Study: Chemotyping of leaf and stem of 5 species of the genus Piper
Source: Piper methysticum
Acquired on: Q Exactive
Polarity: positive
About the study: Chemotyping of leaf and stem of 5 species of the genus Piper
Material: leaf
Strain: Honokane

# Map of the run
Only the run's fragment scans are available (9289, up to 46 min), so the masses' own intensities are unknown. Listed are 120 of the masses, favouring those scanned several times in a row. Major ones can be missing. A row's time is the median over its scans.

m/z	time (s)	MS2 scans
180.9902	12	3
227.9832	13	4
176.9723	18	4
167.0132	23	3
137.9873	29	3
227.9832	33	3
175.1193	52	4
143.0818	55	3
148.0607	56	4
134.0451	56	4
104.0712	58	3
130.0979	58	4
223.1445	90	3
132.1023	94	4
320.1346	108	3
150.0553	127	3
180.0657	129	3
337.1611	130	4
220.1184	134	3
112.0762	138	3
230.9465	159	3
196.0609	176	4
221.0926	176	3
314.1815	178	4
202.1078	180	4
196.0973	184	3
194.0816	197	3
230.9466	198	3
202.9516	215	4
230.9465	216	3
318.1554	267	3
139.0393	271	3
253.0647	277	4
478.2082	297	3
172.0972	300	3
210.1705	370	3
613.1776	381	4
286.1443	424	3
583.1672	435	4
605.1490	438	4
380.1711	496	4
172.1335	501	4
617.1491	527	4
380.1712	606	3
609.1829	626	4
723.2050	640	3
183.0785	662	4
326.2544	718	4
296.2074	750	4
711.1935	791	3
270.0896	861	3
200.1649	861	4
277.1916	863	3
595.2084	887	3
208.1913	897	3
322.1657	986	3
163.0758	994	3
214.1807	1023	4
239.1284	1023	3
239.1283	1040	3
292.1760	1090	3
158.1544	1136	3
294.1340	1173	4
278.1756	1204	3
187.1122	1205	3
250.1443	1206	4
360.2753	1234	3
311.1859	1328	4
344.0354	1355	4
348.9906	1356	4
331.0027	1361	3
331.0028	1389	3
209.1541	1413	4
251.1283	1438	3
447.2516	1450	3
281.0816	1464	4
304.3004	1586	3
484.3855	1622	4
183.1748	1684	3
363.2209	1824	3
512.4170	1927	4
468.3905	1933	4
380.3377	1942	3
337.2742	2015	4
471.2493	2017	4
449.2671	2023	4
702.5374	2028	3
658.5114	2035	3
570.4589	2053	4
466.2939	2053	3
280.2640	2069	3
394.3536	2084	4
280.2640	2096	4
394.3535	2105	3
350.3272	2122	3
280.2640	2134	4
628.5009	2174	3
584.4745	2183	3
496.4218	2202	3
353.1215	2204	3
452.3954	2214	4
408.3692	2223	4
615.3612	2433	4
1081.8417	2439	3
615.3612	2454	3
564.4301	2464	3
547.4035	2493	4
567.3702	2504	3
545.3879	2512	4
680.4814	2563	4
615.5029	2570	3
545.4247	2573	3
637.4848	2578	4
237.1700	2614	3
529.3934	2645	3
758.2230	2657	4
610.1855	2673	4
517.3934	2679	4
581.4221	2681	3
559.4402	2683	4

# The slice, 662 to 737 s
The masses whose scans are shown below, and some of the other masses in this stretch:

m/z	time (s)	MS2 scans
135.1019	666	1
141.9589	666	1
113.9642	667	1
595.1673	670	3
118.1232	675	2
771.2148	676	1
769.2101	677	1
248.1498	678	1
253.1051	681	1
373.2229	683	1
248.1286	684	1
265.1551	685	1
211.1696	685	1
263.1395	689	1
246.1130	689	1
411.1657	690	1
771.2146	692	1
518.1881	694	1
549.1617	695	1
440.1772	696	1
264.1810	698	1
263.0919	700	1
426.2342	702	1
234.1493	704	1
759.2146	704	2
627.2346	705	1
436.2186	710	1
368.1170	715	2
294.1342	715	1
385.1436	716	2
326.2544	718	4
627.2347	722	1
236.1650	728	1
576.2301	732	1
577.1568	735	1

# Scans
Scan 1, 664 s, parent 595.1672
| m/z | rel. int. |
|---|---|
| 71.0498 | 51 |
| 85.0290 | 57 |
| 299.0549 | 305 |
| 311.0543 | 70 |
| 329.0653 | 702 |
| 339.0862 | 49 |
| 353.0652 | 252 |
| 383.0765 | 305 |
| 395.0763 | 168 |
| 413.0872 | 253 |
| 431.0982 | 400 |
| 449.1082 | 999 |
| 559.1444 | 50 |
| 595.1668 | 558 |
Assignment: Composition C27H31O15+; not identified further.
Peaks: 595.1668 = C27H31O15+ (precursor); 559.1444 = C27H27O13+ loss of 2 H2O; 449.1082 = C21H21O11+; 431.0982 = C21H19O10+; 413.0872 = C21H17O9+; 383.0765 = C20H15O8+; 353.0652 = C19H13O7+; 339.0862 = C19H15O6+; 329.0653 = C17H13O7+; 299.0549 = C16H11O6+; 85.0290 = C4H5O2+; 71.0498 = C4H7O+

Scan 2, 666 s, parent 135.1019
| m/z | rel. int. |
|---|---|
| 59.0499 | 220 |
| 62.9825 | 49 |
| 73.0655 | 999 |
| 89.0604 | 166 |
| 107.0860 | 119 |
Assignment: Tentatively 2-(2-Ethoxyethoxy)ethanol, CCOCCOCCO or a related isomer (C6H14O3, [M+H]+). Likely class: Organooxygen compounds.
Ranked candidates for C6H14O3 [M+H]+: 2-(2-Ethoxyethoxy)ethanol, CCOCCOCCO (0.47); not listed (0.53)
Peaks: 89.0604 = C4H9O2+ loss of C2H6O; 73.0655 = C4H9O+ loss of C2H6O2; 59.0499 = C3H7O+ loss of C3H8O2

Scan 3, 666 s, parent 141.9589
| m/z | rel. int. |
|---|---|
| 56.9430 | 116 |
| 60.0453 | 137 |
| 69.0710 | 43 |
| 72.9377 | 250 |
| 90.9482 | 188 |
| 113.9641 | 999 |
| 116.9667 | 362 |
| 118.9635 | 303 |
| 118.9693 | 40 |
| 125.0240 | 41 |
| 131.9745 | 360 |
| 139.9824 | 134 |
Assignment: Reads as inorganic or metal-containing ion.

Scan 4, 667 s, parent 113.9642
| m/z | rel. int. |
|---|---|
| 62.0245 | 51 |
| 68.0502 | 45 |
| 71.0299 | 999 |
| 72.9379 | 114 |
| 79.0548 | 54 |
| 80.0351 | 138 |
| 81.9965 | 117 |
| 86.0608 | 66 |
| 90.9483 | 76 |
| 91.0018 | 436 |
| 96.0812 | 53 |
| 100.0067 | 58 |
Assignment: Unknown.

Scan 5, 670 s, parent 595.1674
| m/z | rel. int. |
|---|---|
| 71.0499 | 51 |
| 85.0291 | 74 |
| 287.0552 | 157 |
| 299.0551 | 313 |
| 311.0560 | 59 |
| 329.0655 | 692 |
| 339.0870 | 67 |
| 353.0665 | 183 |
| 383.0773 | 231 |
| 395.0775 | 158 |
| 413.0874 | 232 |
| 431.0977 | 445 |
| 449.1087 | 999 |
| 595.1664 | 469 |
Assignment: Composition C27H31O15+; not identified further.
Peaks: 595.1664 = C27H31O15+ (precursor); 449.1087 = C21H21O11+; 431.0977 = C21H19O10+; 413.0874 = C21H17O9+; 383.0773 = C20H15O8+; 353.0665 = C19H13O7+; 339.0870 = C19H15O6+; 329.0655 = C17H13O7+; 311.0560 = C17H11O6+; 299.0551 = C16H11O6+; 287.0552 = C15H11O6+; 85.0291 = C4H5O2+; 71.0499 = C4H7O+

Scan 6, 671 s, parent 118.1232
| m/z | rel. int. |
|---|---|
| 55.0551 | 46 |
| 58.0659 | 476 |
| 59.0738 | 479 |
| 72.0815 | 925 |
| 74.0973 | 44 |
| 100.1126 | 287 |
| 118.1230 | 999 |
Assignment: Composition C6H16NO+; not identified further. Likely class: Organonitrogen compounds.
Ranked candidates for C6H16NO [M]+: 2-methylcholine, CC(O)C[N+](C)(C)C (0.10); not listed (0.90)
Peaks: 118.1230 = C6H16NO+ (precursor); 100.1126 = C6H14N+ loss of H2O; 74.0973 = C4H12N+ loss of C2H4O; 72.0815 = C4H10N+ loss of C2H6O; 58.0659 = C3H8N+ loss of C3H8O; 55.0551 = C4H7+

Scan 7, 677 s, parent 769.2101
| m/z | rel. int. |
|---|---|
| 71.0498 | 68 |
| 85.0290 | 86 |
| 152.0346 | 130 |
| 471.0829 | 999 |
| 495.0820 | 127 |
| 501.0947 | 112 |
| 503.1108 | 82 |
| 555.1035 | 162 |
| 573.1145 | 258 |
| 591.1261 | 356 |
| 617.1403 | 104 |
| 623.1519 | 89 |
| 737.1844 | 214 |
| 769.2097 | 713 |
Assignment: Neutral losses: CH4O to 737.1844. By mass alone: 85.0290 C4H5O2+.

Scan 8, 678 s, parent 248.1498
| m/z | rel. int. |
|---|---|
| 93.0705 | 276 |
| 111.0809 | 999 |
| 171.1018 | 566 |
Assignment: C11H22NO5+; most likely C11H18O5 as [M+NH4]+. No structure assigned. Likely class: Carboxylic acids and derivatives.
Ranked candidates for C11H18O5 [M+NH4]+: [(2S,3R,6S)-3-acetyloxy-6-methyloxan-2-yl]methyl acetate, CC(=O)OCC1OC(C)CCC1OC(C)=O (0.06); CC(=O)OC1CC(C)OC(C)C1OC(C)=O (in silico) (0.03); [(2S,4R)-4-acetyloxy-6-methyloxan-2-yl]methyl acetate, CC(=O)OCC1CC(OC(C)=O)CC(C)O1 (0.03); not listed (0.88)
Peaks: 171.1018 = C9H15O3+ loss of C2H7NO2; 111.0809 = C7H11O+; 93.0705 = C7H9+

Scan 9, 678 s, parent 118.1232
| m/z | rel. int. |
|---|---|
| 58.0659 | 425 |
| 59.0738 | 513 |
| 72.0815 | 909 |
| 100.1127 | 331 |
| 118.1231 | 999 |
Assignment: Likely N,N-Diethylethanolamine, CCN(CC)CCO (C6H15NO, [M+H]+). Likely class: Organonitrogen compounds.
Ranked candidates for C6H15NO [M+H]+: N,N-Diethylethanolamine, CCN(CC)CCO (0.80); not listed (0.20)
Peaks: 118.1231 = C6H16NO+ (precursor); 100.1127 = C6H14N+ loss of H2O; 72.0815 = C4H10N+ loss of C2H6O; 58.0659 = C3H8N+ loss of C3H8O

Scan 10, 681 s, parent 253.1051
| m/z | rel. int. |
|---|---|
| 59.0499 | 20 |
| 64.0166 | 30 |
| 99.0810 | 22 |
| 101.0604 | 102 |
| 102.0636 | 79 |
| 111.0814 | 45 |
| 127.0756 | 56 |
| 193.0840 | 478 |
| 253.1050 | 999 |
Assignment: Comes out with scan 8, and the two masses fit one molecule, C11H18O5, as [M+NH4]+ there and [M+Na]+ here. That would make the ion C11H18NaO5+.
Peaks: 253.1050 = C11H18NaO5+ (precursor); 193.0840 = C9H14NaO3+ loss of C2H4O2; 127.0756 = C7H11O2+; 111.0814 = C7H11O+; 101.0604 = C5H9O2+; 99.0810 = C6H11O+; 59.0499 = C3H7O+

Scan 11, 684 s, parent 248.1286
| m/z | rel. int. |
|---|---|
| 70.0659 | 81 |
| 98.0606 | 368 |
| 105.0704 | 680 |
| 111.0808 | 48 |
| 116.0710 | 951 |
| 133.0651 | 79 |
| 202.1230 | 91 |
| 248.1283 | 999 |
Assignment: Composition C14H18NO3+; not identified further. Likely class: Carboxylic acids and derivatives.
Peaks: 248.1283 = C14H18NO3+ (precursor); 202.1230 = C13H16NO+ loss of CH2O2; 133.0651 = C9H9O+; 116.0710 = C5H10NO2+; 111.0808 = C7H11O+; 105.0704 = C8H9+; 98.0606 = C5H8NO+; 70.0659 = C4H8N+

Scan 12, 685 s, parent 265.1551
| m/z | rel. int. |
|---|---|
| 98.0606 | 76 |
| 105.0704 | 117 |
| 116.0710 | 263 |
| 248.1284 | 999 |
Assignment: Tentatively 5-amino-5-oxo-2-(3-phenylpropylamino)pentanoic acid, NC(=O)CCC(NCCCc1ccccc1)C(=O)O or a related isomer (C14H20N2O3, [M+H]+).
Ranked candidates for C14H20N2O3 [M+H]+: 5-amino-5-oxo-2-(3-phenylpropylamino)pentanoic acid, NC(=O)CCC(NCCCc1ccccc1)C(=O)O (0.44); not listed (0.56)
Peaks: 248.1284 = C14H18NO3+ loss of NH3; 116.0710 = C5H10NO2+; 105.0704 = C8H9+; 98.0606 = C5H8NO+

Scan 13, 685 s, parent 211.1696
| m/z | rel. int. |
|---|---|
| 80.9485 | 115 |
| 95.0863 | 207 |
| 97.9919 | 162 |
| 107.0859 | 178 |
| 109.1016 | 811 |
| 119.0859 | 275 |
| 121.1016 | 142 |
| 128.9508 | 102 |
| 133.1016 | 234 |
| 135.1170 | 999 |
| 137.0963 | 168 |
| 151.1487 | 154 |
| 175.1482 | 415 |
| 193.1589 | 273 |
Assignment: Composition C13H23O2+; not identified further.
Peaks: 193.1589 = C13H21O+ loss of H2O; 175.1482 = C13H19+ loss of 2 H2O; 151.1487 = C11H19+ loss of C2H4O2; 137.0963 = C9H13O+ loss of C4H10O; 135.1170 = C10H15+ loss of C3H8O2; 133.1016 = C10H13+; 121.1016 = C9H13+ loss of C4H10O2; 109.1016 = C8H13+; 107.0859 = C8H11+; 95.0863 = C7H11+

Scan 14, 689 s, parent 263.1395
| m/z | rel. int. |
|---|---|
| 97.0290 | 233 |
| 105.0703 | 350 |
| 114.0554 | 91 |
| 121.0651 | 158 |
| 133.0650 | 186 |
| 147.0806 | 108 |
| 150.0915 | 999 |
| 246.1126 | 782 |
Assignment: Composition C14H19N2O3+; not identified further.
Peaks: 246.1126 = C14H16NO3+ loss of NH3; 150.0915 = C9H12NO+; 147.0806 = C10H11O+; 133.0650 = C9H9O+; 121.0651 = C8H9O+; 114.0554 = C5H8NO2+; 105.0703 = C8H9+; 97.0290 = C5H5O2+

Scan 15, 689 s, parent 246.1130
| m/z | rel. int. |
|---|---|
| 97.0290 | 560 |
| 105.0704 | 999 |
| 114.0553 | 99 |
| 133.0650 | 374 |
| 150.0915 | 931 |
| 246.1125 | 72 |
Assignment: Composition C14H16NO3+; not identified further.
Peaks: 246.1125 = C14H16NO3+ (precursor); 150.0915 = C9H12NO+ loss of C5H4O2; 133.0650 = C9H9O+; 114.0553 = C5H8NO2+; 105.0704 = C8H9+; 97.0290 = C5H5O2+

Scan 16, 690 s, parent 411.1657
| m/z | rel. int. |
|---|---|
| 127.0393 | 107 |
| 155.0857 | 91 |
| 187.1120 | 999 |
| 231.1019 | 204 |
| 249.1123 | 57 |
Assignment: Composition C20H27O9+; not identified further.
Peaks: 249.1123 = C14H17O4+; 231.1019 = C14H15O3+; 187.1120 = C13H15O+; 155.0857 = C12H11+; 127.0393 = C6H7O3+

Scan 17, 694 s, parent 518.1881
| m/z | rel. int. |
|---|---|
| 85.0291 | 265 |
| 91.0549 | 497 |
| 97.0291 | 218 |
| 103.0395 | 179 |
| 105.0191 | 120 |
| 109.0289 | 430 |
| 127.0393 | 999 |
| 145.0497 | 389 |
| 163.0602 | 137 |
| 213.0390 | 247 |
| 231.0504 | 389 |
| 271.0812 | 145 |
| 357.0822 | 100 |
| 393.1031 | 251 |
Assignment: C22H32NO13+; most likely C22H28O13 as [M+NH4]+. No structure assigned.
Peaks: 393.1031 = C15H21O12+; 357.0822 = C15H17O10+; 271.0812 = C12H15O7+; 231.0504 = C9H11O7+; 213.0390 = C9H9O6+; 163.0602 = C6H11O5+; 145.0497 = C6H9O4+; 127.0393 = C6H7O3+; 109.0289 = C6H5O2+; 105.0191 = C3H5O4+; 103.0395 = C4H7O3+; 97.0291 = C5H5O2+; 91.0549 = C7H7+; 85.0291 = C4H5O2+

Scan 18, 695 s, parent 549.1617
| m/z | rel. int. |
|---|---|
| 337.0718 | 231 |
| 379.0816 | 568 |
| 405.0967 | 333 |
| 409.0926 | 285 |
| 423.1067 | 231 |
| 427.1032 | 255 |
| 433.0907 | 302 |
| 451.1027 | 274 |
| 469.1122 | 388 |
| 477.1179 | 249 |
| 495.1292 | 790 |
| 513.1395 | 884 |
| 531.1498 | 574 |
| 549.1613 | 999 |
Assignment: C26H29O13+; most likely C26H28O13 as [M+H]+. No structure assigned. Likely class: Flavonoids.
Ranked candidates for C26H28O13 [M+H]+: CC1OC(c2c(O)c(C3OCC(O)C(O)C3O)c3oc(-c4ccc(O)cc4)cc(=O)c3c2O)C(O)C(O)C1O (in silico) (0.08); CC1OC(c2c(O)c(C3OCC(O)C(O)C3O)c(O)c3c(=O)cc(-c4ccc(O)cc4)oc23)C(O)C(O)C1O (in silico) (0.04); not listed (0.88)
Peaks: 549.1613 = C26H29O13+ (precursor); 531.1498 = C26H27O12+ loss of H2O; 513.1395 = C26H25O11+ loss of 2 H2O; 495.1292 = C26H23O10+ loss of 3 H2O; 477.1179 = C26H21O9+; 451.1027 = C24H19O9+; 427.1032 = C22H19O9+; 405.0967 = C23H17O7+; 337.0718 = C19H13O6+

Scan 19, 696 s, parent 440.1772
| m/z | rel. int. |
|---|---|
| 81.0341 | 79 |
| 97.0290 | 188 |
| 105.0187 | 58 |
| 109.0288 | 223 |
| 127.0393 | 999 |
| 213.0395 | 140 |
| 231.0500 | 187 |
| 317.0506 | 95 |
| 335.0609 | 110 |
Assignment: C17H30NO12+; most likely C17H26O12 as [M+NH4]+. No structure assigned.
Peaks: 231.0500 = C9H11O7+; 213.0395 = C9H9O6+; 127.0393 = C6H7O3+; 109.0288 = C6H5O2+; 105.0187 = C3H5O4+; 97.0290 = C5H5O2+; 81.0341 = C5H5O+

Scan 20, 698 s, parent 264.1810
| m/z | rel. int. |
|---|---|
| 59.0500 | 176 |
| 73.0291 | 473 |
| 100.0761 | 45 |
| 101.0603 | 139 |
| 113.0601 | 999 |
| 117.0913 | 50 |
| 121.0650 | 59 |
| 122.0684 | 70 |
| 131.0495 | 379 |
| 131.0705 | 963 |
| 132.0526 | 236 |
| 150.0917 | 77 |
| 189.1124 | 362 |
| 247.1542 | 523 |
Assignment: C12H26NO5+; most likely C12H22O5 as [M+NH4]+. No structure assigned.
Ranked candidates for C12H22O5 [M+NH4]+: O=C1CCOCCCOCCCOCCCO1 (in silico) (0.15); not listed (0.85)
Peaks: 247.1542 = C12H23O5+ loss of NH3; 189.1124 = C9H17O4+ loss of C3H9NO; 150.0917 = C9H12NO+; 131.0705 = C6H11O3+; 131.0495 = C9H7O+; 121.0650 = C8H9O+; 117.0913 = C6H13O2+; 113.0601 = C6H9O2+; 101.0603 = C5H9O2+; 73.0291 = C3H5O2+; 59.0500 = C3H7O+

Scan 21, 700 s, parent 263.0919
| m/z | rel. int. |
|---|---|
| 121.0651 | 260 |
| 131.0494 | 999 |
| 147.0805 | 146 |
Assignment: Composition C14H15O5+; not identified further.
Peaks: 147.0805 = C10H11O+; 131.0494 = C9H7O+; 121.0651 = C8H9O+

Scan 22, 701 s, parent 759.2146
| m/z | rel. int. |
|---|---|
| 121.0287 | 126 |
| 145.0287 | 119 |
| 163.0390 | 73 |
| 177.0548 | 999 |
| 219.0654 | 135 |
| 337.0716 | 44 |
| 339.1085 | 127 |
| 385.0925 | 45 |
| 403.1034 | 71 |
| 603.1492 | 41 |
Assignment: C36H39O18+; most likely C36H38O18 as [M+H]+. No structure assigned.
Peaks: 403.1034 = C20H19O9+; 385.0925 = C20H17O8+; 339.1085 = C16H19O8+; 337.0716 = C19H13O6+; 219.0654 = C12H11O4+; 177.0548 = C10H9O3+; 163.0390 = C9H7O3+; 145.0287 = C9H5O2+; 121.0287 = C7H5O2+

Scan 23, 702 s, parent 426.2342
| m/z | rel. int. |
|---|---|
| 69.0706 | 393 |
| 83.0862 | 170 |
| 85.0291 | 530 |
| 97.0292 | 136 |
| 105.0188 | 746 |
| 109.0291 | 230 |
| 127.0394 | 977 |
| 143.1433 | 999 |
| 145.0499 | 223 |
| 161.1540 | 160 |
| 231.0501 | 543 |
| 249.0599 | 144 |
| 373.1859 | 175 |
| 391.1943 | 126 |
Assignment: C18H36NO10+; most likely C18H32O10 as [M+NH4]+. No structure assigned. Likely class: Fatty Acyls.
Peaks: 373.1859 = C18H29O8+ loss of 2 H2O + NH3; 231.0501 = C9H11O7+; 161.1540 = C9H21O2+; 145.0499 = C6H9O4+; 143.1433 = C9H19O+; 127.0394 = C6H7O3+; 109.0291 = C6H5O2+; 105.0188 = C3H5O4+; 97.0292 = C5H5O2+; 85.0291 = C4H5O2+; 83.0862 = C6H11+; 69.0706 = C5H9+

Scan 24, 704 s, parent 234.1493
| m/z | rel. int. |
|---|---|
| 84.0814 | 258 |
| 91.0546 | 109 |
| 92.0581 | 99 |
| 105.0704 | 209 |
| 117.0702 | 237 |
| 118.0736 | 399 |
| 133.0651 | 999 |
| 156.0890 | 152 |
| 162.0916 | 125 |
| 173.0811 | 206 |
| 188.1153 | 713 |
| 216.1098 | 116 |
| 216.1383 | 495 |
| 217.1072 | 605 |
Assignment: Composition C14H20NO2+; not identified further.
Peaks: 216.1383 = C14H18NO+ loss of H2O; 162.0916 = C10H12NO+ loss of C4H8O; 133.0651 = C9H9O+; 117.0702 = C9H9+; 105.0704 = C8H9+; 91.0546 = C7H7+; 84.0814 = C5H10N+

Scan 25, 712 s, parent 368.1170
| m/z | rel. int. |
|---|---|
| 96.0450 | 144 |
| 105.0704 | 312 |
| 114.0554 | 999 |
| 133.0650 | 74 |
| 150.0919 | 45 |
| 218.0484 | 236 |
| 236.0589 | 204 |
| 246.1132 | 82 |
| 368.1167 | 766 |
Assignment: Composition C17H22NO6S+; not identified further. Another ion of the same compound would help confirm this.
Peaks: 368.1167 = C17H22NO6S+ (precursor); 246.1132 = C14H16NO3+; 236.0589 = C8H14NO5S+; 218.0484 = C8H12NO4S+; 150.0919 = C9H12NO+; 133.0650 = C9H9O+; 114.0554 = C5H8NO2+; 105.0704 = C8H9+; 96.0450 = C5H6NO+

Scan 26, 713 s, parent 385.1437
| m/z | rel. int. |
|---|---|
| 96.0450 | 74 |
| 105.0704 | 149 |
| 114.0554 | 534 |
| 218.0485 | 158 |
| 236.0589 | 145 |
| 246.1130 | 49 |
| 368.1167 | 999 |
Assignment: Composition C17H25N2O6S+; not identified further.
Peaks: 368.1167 = C17H22NO6S+ loss of NH3; 246.1130 = C14H16NO3+; 236.0589 = C8H14NO5S+; 218.0485 = C8H12NO4S+; 114.0554 = C5H8NO2+; 105.0704 = C8H9+; 96.0450 = C5H6NO+

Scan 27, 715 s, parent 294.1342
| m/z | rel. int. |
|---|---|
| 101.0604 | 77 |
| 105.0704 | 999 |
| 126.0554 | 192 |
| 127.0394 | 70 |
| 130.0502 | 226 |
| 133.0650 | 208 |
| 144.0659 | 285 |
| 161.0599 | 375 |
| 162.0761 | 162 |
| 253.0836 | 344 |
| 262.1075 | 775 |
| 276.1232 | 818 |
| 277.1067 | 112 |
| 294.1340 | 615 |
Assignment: Composition C15H20NO5+; not identified further.
Peaks: 294.1340 = C15H20NO5+ (precursor); 277.1067 = C15H17O5+ loss of NH3; 276.1232 = C15H18NO4+ loss of H2O; 262.1075 = C14H16NO4+ loss of CH4O; 162.0761 = C6H12NO4+; 161.0599 = C10H9O2+; 144.0659 = C6H10NO3+; 133.0650 = C9H9O+; 130.0502 = C5H8NO3+; 127.0394 = C6H7O3+; 126.0554 = C6H8NO2+; 105.0704 = C8H9+; 101.0604 = C5H9O2+

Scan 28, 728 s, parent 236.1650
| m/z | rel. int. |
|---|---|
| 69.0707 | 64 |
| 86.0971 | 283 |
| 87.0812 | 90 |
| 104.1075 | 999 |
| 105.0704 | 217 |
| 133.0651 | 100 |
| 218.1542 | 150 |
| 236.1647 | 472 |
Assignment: C14H22NO2+; most likely C14H21NO2 as [M+H]+. No structure assigned.
Ranked candidates for C14H21NO2 [M+H]+: N-(5-hydroxypentyl)-3-phenylpropanamide, O=C(CCc1ccccc1)NCCCCCO (0.46); not listed (0.54)
Peaks: 236.1647 = C14H22NO2+ (precursor); 218.1542 = C14H20NO+ loss of H2O; 133.0651 = C9H9O+; 105.0704 = C8H9+; 104.1075 = C5H14NO+; 87.0812 = C5H11O+; 86.0971 = C5H12N+; 69.0707 = C5H9+

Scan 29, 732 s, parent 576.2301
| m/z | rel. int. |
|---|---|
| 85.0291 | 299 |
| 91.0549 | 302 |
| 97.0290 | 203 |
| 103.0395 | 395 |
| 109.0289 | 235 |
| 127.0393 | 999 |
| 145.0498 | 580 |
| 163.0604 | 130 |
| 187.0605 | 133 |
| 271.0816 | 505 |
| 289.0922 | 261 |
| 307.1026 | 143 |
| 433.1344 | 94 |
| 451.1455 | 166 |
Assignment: C25H38NO14+; most likely C25H34O14 as [M+NH4]+. No structure assigned. Likely class: Saccharolipids.
Peaks: 451.1455 = C18H27O13+; 433.1344 = C18H25O12+; 307.1026 = C12H19O9+; 289.0922 = C12H17O8+; 271.0816 = C12H15O7+; 187.0605 = C8H11O5+; 163.0604 = C6H11O5+; 145.0498 = C6H9O4+; 127.0393 = C6H7O3+; 109.0289 = C6H5O2+; 103.0395 = C4H7O3+; 97.0290 = C5H5O2+; 91.0549 = C7H7+; 85.0291 = C4H5O2+

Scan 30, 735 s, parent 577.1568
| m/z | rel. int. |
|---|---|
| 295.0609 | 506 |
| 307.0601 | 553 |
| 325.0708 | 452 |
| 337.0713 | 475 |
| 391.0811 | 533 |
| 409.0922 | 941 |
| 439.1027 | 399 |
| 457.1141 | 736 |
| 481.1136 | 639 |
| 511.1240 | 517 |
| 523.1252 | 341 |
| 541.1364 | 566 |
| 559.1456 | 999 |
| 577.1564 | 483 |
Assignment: Composition C27H29O14+; not identified further.
Ranked candidates for C27H30O15 [M+H-H2O]+: Vicenin 2, O=c1cc(-c2ccc(O)cc2)oc2c(C3OC(CO)C(O)C(O)C3O)c(O)c(C3OC(CO)C(O)C(O)C3O)c(O)c12 (0.20); O=c1c(-c2ccc(O)cc2)coc2c(C3OC(CO)C(O)C(O)C3O)c(O)c(C3OC(CO)C(O)C(O)C3O)c(O)c12 (0.06); not listed (0.74)
Peaks: 577.1564 = C27H29O14+ (precursor); 559.1456 = C27H27O13+ loss of H2O; 541.1364 = C27H25O12+ loss of 2 H2O; 523.1252 = C27H23O11+ loss of 3 H2O; 511.1240 = C26H23O11+; 481.1136 = C25H21O10+; 457.1141 = C23H21O10+; 439.1027 = C23H19O9+; 409.0922 = C22H17O8+; 337.0713 = C19H13O6+; 325.0708 = C18H13O6+; 307.0601 = C18H11O5+; 295.0609 = C17H11O5+

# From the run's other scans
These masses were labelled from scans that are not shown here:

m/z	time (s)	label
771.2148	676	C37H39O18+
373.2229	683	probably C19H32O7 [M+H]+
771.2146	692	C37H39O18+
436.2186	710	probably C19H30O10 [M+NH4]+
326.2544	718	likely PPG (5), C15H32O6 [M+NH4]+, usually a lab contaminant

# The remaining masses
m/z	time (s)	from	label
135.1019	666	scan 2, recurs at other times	tentatively 2-(2-Ethoxyethoxy)ethanol or an isomer, C6H14O3 [M+H]+, usually a lab contaminant (perhaps background, or a peak's tail)
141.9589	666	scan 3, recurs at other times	probably an inorganic or metal-containing ion (perhaps background, or a peak's tail)
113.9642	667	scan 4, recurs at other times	unknown (perhaps background, or a peak's tail)
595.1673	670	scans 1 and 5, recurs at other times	C27H31O15+ (perhaps background, or a peak's tail)
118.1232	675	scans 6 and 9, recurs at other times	likely N,N-Diethylethanolamine, C6H15NO [M+H]+, usually a lab contaminant (perhaps background, or a peak's tail)
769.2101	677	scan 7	unknown
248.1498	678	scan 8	probably C11H18O5 [M+NH4]+
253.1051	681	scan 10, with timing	probably [M+Na]+ of the molecule that gives 248.1498 (C11H18O5)
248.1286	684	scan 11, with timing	probably [M+H-NH3]+ of the molecule that gives 265.1551 (C14H20N2O3)
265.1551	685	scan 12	tentatively 5-amino-5-oxo-2-(3-phenylpropylamino)pentanoic acid or an isomer, C14H20N2O3 [M+H]+
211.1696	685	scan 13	C13H23O2+
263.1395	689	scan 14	C14H19N2O3+
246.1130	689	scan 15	C14H16NO3+
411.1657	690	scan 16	C20H27O9+
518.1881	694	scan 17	probably C22H28O13 [M+NH4]+
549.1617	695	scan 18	probably C26H28O13 [M+H]+
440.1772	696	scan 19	probably C17H26O12 [M+NH4]+
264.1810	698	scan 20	probably C12H22O5 [M+NH4]+
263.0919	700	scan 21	C14H15O5+
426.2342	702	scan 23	probably C18H32O10 [M+NH4]+
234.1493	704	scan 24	C14H20NO2+
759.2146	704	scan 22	probably C36H38O18 [M+H]+
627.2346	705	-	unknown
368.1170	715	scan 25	probably C17H22NO6S+
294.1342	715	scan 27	C15H20NO5+
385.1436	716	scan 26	C17H25N2O6S+
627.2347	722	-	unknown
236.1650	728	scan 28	probably C14H21NO2 [M+H]+
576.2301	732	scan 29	probably C25H34O14 [M+NH4]+
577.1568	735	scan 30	C27H29O14+

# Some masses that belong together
- At 678 s, 2 masses probably come from one molecule, C11H18O5: 248.1498 [M+NH4]+ and 253.1051 [M+Na]+.
- At 685 s, 2 masses probably come from one molecule, tentatively 5-amino-5-oxo-2-(3-phenylpropylamino)pentanoic acid or an isomer (C14H20N2O3): 265.1551 [M+H]+ and 248.1286 [M+H-NH3]+.